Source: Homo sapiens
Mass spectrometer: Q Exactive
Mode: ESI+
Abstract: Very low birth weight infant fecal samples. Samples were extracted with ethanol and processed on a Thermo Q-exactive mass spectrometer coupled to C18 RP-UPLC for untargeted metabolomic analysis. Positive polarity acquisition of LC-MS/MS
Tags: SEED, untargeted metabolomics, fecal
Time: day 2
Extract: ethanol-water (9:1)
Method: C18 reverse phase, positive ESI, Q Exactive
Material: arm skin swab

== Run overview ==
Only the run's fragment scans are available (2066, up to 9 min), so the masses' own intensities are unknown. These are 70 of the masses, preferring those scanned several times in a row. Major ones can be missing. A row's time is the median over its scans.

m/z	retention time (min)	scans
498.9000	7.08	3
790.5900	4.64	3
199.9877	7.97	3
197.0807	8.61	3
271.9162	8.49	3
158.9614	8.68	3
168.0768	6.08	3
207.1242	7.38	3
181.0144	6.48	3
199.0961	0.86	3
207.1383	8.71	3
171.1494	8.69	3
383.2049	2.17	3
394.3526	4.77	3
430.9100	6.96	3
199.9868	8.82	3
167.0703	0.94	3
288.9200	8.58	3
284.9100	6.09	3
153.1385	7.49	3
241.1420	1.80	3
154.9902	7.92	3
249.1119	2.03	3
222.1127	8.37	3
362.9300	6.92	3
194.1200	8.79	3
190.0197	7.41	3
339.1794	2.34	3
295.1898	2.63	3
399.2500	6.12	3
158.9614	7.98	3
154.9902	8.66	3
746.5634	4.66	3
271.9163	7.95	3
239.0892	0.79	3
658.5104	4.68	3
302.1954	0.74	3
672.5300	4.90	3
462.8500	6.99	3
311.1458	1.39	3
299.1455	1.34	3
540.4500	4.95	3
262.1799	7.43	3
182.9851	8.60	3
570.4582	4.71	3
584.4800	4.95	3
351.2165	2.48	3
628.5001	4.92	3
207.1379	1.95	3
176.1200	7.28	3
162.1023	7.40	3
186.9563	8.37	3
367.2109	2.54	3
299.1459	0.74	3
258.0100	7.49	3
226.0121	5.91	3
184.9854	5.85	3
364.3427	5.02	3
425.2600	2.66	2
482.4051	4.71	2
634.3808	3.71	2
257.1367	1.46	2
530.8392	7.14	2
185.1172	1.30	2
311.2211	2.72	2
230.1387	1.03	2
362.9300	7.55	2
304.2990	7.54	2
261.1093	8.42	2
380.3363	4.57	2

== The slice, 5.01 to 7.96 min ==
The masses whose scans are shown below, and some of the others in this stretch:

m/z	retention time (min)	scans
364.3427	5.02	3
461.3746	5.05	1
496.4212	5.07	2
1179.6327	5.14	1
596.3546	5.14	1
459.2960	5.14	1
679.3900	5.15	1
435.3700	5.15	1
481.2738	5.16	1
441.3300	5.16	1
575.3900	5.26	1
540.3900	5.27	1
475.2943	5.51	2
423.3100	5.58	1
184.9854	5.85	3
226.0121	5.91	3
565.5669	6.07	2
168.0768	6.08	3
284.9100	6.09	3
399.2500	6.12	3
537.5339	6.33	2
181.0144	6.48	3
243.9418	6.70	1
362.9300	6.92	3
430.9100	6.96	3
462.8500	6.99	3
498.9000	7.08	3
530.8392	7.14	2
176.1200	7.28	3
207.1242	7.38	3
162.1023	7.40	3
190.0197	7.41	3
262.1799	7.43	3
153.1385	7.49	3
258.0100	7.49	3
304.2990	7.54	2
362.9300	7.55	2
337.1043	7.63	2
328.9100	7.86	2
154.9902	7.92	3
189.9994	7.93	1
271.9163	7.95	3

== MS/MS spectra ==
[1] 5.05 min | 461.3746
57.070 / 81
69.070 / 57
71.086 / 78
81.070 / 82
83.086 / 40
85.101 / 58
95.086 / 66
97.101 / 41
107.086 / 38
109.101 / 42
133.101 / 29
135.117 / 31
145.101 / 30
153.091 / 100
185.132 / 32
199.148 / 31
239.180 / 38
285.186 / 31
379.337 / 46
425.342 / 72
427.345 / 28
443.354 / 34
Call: By mass alone: 145.101 C11H13+, 135.117 C10H15+, 133.101 C10H13+, 109.101 C8H13+, 107.086 C8H11+, 97.101 C7H13+, 95.086 C7H11+, 85.101 C6H13+, 83.086 C6H11+, 81.070 C6H9+, 71.086 C5H11+, 69.070 C5H9+, 57.070 C4H9+. Formula candidates: C28H49N2O3+ 0.36. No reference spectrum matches.

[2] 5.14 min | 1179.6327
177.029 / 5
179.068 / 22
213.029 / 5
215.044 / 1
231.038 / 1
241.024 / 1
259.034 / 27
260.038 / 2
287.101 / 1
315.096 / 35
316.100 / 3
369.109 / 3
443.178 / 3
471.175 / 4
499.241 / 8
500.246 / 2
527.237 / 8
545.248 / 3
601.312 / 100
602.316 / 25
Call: Tentative composition C56H102NaO20P2+. Another ion of the same compound would help confirm this. Much of the strong signal is not assigned to this ion.

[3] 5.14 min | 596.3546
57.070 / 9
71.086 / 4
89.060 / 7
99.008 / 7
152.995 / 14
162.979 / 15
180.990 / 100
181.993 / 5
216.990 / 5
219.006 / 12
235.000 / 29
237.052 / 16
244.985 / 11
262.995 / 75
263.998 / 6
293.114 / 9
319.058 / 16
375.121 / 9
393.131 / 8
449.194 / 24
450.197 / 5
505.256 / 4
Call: Ion C28H55NO10P+, likely [M+NH4]+ of C28H51O10P; structure open. (p = 0.79).
Chance of each structure for C28H51O10P [M+NH4]+: CCCCOC(=O)CC(C(=O)OCCCC)P(=O)(OCCCC)C(CC(=O)OCCCC)C(=O)OCCCC (in silico): 16% | not listed: 84%
Peak formulas, by exact mass: m/z 57.070 C4H9+ | m/z 89.060 C4H9O2+ | m/z 99.008 C4H3O3+ | m/z 152.995 C3H6O5P+ | m/z 162.979 C4H4O5P+ | m/z 180.990 C4H6O6P+ | m/z 216.990 C7H6O6P+ | m/z 219.006 C7H8O6P+ | m/z 235.000 C7H8O7P+ | m/z 237.052 C8H14O6P+ | m/z 244.985 C8H6O7P+ | m/z 262.995 C8H8O8P+ | m/z 293.114 C12H22O6P+ | m/z 319.058 C12H16O8P+

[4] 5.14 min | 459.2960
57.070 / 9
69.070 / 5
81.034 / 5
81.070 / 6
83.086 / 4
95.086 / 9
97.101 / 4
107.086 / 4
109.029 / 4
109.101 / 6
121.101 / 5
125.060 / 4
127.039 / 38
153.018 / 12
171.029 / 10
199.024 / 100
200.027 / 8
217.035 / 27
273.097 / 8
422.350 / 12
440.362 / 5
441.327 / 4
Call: Ion C24H43O8+, likely [M+H]+ of C24H42O8; structure open. A better scan would help confirm this. (p = 0.89).
Chance of each structure for C24H42O8 [M+H]+: tetrabutyl butane-1,2,3,4-tetracarboxylate, CCCCOC(=O)CC(C(=O)OCCCC)C(CC(=O)OCCCC)C(=O)OCCCC: 30% | tetrakis(2-methylpropyl) butane-1,2,3,4-tetracarboxylate, CC(C)COC(=O)CC(C(=O)OCC(C)C)C(CC(=O)OCC(C)C)C(=O)OCC(C)C: 10% | tetrabutan-2-yl butane-1,2,3,4-tetracarboxylate, CCC(C)OC(=O)CC(C(=O)OC(C)CC)C(CC(=O)OC(C)CC)C(=O)OC(C)CC: 4% | tetratert-butyl butane-1,2,3,4-tetracarboxylate, CC(C)(C)OC(=O)CC(C(=O)OC(C)(C)C)C(CC(=O)OC(C)(C)C)C(=O)OC(C)(C)C: 3% | not listed: 53%
Peak formulas, by exact mass: m/z 57.070 C4H9+ | m/z 69.070 C5H9+ | m/z 81.034 C5H5O+ | m/z 81.070 C6H9+ | m/z 83.086 C6H11+ | m/z 95.086 C7H11+ | m/z 97.101 C7H13+ | m/z 107.086 C8H11+ | m/z 109.101 C8H13+ | m/z 125.060 C7H9O2+ | m/z 127.039 C6H7O3+ | m/z 153.018 C7H5O4+ | m/z 171.029 C7H7O5+ | m/z 199.024 C8H7O6+ | m/z 217.035 C8H9O7+ | m/z 273.097 C12H17O7+ loss of C12H26O

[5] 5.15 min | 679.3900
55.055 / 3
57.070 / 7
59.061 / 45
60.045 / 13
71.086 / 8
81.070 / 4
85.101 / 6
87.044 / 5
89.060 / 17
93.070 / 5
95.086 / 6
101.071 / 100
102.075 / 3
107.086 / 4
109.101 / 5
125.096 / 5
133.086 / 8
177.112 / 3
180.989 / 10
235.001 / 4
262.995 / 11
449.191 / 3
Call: By mass alone: 101.071 C4H9N2O+, 95.086 C7H11+, 89.060 C4H9O2+, 85.101 C6H13+, 71.086 C5H11+, 60.045 C2H6NO+, 59.061 C2H7N2+, 57.070 C4H9+. Formula: undetermined. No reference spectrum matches.

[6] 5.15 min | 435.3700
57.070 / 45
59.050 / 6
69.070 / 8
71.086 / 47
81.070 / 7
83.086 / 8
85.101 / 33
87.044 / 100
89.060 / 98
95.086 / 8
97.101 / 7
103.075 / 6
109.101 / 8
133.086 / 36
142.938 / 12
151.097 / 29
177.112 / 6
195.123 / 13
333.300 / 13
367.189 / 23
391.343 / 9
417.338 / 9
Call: Tentative composition C24H51O6+. (p = 0.55).
Chance of each structure for C24H50O6 [M+H]+: CCCCCCCCCCCCCCOCCOCCOCCOCCOCCO: 43% | not listed: 57%
Peak formulas, by exact mass: m/z 57.070 C4H9+ | m/z 59.050 C3H7O+ | m/z 69.070 C5H9+ | m/z 71.086 C5H11+ | m/z 81.070 C6H9+ | m/z 83.086 C6H11+ | m/z 85.101 C6H13+ | m/z 87.044 C4H7O2+ | m/z 95.086 C7H11+ | m/z 97.101 C7H13+ | m/z 103.075 C5H11O2+ | m/z 109.101 C8H13+ | m/z 151.097 C6H15O4+ | m/z 195.123 C8H19O5+ | m/z 333.300 C19H41O4+ loss of C5H10O2 | m/z 391.343 C22H47O5+ loss of C2H4O

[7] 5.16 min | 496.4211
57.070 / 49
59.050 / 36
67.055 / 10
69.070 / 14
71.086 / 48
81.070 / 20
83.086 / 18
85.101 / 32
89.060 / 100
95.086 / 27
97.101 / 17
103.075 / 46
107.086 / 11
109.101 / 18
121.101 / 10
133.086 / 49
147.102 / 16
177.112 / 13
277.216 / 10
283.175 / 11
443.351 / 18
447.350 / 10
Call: Tentatively 3,6,9,12,15,18-Hexaoxadotriacontan-1-ol, CCCCCCCCCCCCCCOCCOCCOCCOCCOCCOCCO or a related isomer (C26H54O7, [M+NH4]+). (p = 0.63). Class: Organooxygen compounds.
Peak formulas, by exact mass: m/z 57.070 C4H9+ | m/z 59.050 C3H7O+ | m/z 67.055 C5H7+ | m/z 69.070 C5H9+ | m/z 71.086 C5H11+ | m/z 81.070 C6H9+ | m/z 83.086 C6H11+ | m/z 85.101 C6H13+ | m/z 95.086 C7H11+ | m/z 97.101 C7H13+ | m/z 103.075 C5H11O2+ | m/z 107.086 C8H11+ | m/z 109.101 C8H13+ | m/z 147.102 C7H15O3+ | m/z 283.175 C12H27O7+

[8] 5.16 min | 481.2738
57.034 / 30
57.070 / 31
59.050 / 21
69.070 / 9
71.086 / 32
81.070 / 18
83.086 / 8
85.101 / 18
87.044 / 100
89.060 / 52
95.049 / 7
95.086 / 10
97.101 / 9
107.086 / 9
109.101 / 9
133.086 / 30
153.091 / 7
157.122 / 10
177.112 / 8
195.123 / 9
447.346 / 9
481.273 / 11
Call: Ion C24H42NaO8+, likely [M+Na]+ of C24H42O8; structure open. Another ion of the same compound would help confirm this. (p = 0.71).
Peak formulas, by exact mass: m/z 57.034 C3H5O+ | m/z 57.070 C4H9+ | m/z 59.050 C3H7O+ | m/z 69.070 C5H9+ | m/z 71.086 C5H11+ | m/z 81.070 C6H9+ | m/z 83.086 C6H11+ | m/z 85.101 C6H13+ | m/z 87.044 C4H7O2+ | m/z 89.060 C4H9O2+ | m/z 95.049 C6H7O+ | m/z 95.086 C7H11+ | m/z 97.101 C7H13+ | m/z 107.086 C8H11+ | m/z 109.101 C8H13+ | m/z 133.086 C6H13O3+ | m/z 153.091 C9H13O2+ | m/z 157.122 C9H17O2+ | m/z 177.112 C8H17O4+ | m/z 195.123 C8H19O5+ | m/z 481.273 C24H42NaO8+ precursor

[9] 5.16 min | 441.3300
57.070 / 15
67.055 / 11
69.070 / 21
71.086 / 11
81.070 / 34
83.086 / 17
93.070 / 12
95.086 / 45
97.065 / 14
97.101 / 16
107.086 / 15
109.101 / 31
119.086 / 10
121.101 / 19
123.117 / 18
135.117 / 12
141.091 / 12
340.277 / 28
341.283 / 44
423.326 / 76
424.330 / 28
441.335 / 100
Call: By mass alone: 135.117 C10H15+, 123.117 C9H15+, 119.086 C9H11+, 109.101 C8H13+, 107.086 C8H11+, 97.101 C7H13+, 95.086 C7H11+, 93.070 C7H9+, 83.086 C6H11+, 81.070 C6H9+, 71.086 C5H11+, 69.070 C5H9+, 67.055 C5H7+, 57.070 C4H9+. Formula: undetermined. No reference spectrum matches.

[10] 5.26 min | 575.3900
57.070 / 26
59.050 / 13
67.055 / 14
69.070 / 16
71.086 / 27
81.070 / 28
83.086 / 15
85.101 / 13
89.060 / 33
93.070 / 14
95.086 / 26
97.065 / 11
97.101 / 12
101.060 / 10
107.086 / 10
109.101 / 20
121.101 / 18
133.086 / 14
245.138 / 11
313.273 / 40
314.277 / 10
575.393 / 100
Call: By mass alone: 109.101 C8H13+, 107.086 C8H11+, 97.101 C7H13+, 95.086 C7H11+, 93.070 C7H9+, 89.060 C4H9O2+, 85.101 C6H13+, 83.086 C6H11+, 81.070 C6H9+, 71.086 C5H11+, 69.070 C5H9+, 67.055 C5H7+, 59.050 C3H7O+, 57.070 C4H9+. Formula candidates: C29H55N2O9+ 0.18. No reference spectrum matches.

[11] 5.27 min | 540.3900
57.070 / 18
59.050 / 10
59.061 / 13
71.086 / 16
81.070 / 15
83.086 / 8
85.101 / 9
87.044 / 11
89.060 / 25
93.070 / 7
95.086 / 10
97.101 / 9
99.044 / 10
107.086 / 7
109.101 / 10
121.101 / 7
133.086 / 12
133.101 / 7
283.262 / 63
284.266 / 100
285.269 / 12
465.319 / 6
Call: Tentative composition C28H55NNaO7+. Another ion of the same compound would help confirm this. (p = 0.82).
Peak formulas, by exact mass: m/z 57.070 C4H9+ | m/z 59.050 C3H7O+ | m/z 71.086 C5H11+ | m/z 81.070 C6H9+ | m/z 83.086 C6H11+ | m/z 85.101 C6H13+ | m/z 87.044 C4H7O2+ | m/z 93.070 C7H9+ | m/z 95.086 C7H11+ | m/z 97.101 C7H13+ | m/z 99.044 C5H7O2+ | m/z 107.086 C8H11+ | m/z 109.101 C8H13+ | m/z 133.101 C10H13+ | m/z 283.262 C18H35O2+ | m/z 465.319 C25H46NaO6+ loss of C3H9NO

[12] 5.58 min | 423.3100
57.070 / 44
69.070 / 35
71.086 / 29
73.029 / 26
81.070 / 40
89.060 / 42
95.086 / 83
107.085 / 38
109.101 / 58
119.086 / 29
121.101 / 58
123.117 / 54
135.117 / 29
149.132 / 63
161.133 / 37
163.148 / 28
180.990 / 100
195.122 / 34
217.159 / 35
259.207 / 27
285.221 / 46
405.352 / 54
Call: By mass alone: 163.148 C12H19+, 161.133 C12H17+, 149.132 C11H17+, 135.117 C10H15+, 123.117 C9H15+, 119.086 C9H11+, 109.101 C8H13+, 107.085 C8H11+, 95.086 C7H11+, 89.060 C4H9O2+, 81.070 C6H9+, 73.029 C3H5O2+, 71.086 C5H11+, 69.070 C5H9+, 57.070 C4H9+. Formula: undetermined. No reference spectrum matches.

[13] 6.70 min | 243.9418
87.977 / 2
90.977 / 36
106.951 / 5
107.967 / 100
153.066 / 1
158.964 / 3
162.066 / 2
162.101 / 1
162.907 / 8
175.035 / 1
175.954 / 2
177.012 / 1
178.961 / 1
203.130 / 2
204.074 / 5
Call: Likely inorganic or metal-containing ion. (p = 0.80)

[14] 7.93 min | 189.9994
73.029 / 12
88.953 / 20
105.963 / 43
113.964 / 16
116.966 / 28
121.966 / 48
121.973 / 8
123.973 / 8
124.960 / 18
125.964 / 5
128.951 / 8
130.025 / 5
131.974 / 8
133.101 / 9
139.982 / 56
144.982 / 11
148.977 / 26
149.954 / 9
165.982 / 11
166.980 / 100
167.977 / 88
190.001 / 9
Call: Likely inorganic or metal-containing ion. (p = 0.80)

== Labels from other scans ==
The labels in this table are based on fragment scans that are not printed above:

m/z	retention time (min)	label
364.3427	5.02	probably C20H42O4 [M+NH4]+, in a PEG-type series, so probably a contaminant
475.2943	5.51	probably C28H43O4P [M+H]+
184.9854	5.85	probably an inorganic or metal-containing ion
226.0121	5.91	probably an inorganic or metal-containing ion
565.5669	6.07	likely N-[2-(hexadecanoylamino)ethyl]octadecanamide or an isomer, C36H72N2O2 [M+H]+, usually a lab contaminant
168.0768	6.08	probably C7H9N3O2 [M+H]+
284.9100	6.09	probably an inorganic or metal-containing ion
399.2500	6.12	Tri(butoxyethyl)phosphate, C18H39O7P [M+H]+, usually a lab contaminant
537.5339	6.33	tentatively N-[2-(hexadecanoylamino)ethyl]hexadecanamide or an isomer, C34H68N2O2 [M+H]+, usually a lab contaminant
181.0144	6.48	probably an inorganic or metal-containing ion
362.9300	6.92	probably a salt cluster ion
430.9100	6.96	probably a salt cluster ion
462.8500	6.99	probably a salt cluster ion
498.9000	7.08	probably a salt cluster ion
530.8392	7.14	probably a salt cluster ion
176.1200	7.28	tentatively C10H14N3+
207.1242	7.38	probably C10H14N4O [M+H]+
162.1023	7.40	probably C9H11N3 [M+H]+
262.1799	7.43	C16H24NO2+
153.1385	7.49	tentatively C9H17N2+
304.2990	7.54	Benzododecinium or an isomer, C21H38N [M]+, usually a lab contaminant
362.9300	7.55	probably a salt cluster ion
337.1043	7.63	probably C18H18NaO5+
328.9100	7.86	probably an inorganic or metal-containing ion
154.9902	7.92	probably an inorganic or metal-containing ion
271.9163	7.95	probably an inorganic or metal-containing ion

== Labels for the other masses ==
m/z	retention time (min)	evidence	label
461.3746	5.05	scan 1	unknown
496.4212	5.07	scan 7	tentatively 3,6,9,12,15,18-Hexaoxadotriacontan-1-ol or an isomer, C26H54O7 [M+NH4]+, usually a lab contaminant
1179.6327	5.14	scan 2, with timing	probably [2M+Na]+ of the molecule that gives 596.3546 (C28H51O10P)
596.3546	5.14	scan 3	probably C28H51O10P [M+NH4]+
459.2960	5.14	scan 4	probably C24H42O8 [M+H]+
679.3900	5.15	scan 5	unknown
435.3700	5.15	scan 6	tentatively C24H51O6+
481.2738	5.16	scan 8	probably C24H42O8 [M+Na]+
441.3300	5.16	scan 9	unknown
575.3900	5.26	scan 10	unknown
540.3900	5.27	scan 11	tentatively C28H55NNaO7+
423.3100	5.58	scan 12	unknown
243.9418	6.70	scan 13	probably an inorganic or metal-containing ion
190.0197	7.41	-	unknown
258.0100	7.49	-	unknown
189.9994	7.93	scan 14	probably an inorganic or metal-containing ion

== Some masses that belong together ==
- At 5.14 min, 2 masses probably come from one molecule, C28H51O10P: 596.3546 [M+NH4]+ and 1179.6327 [2M+Na]+.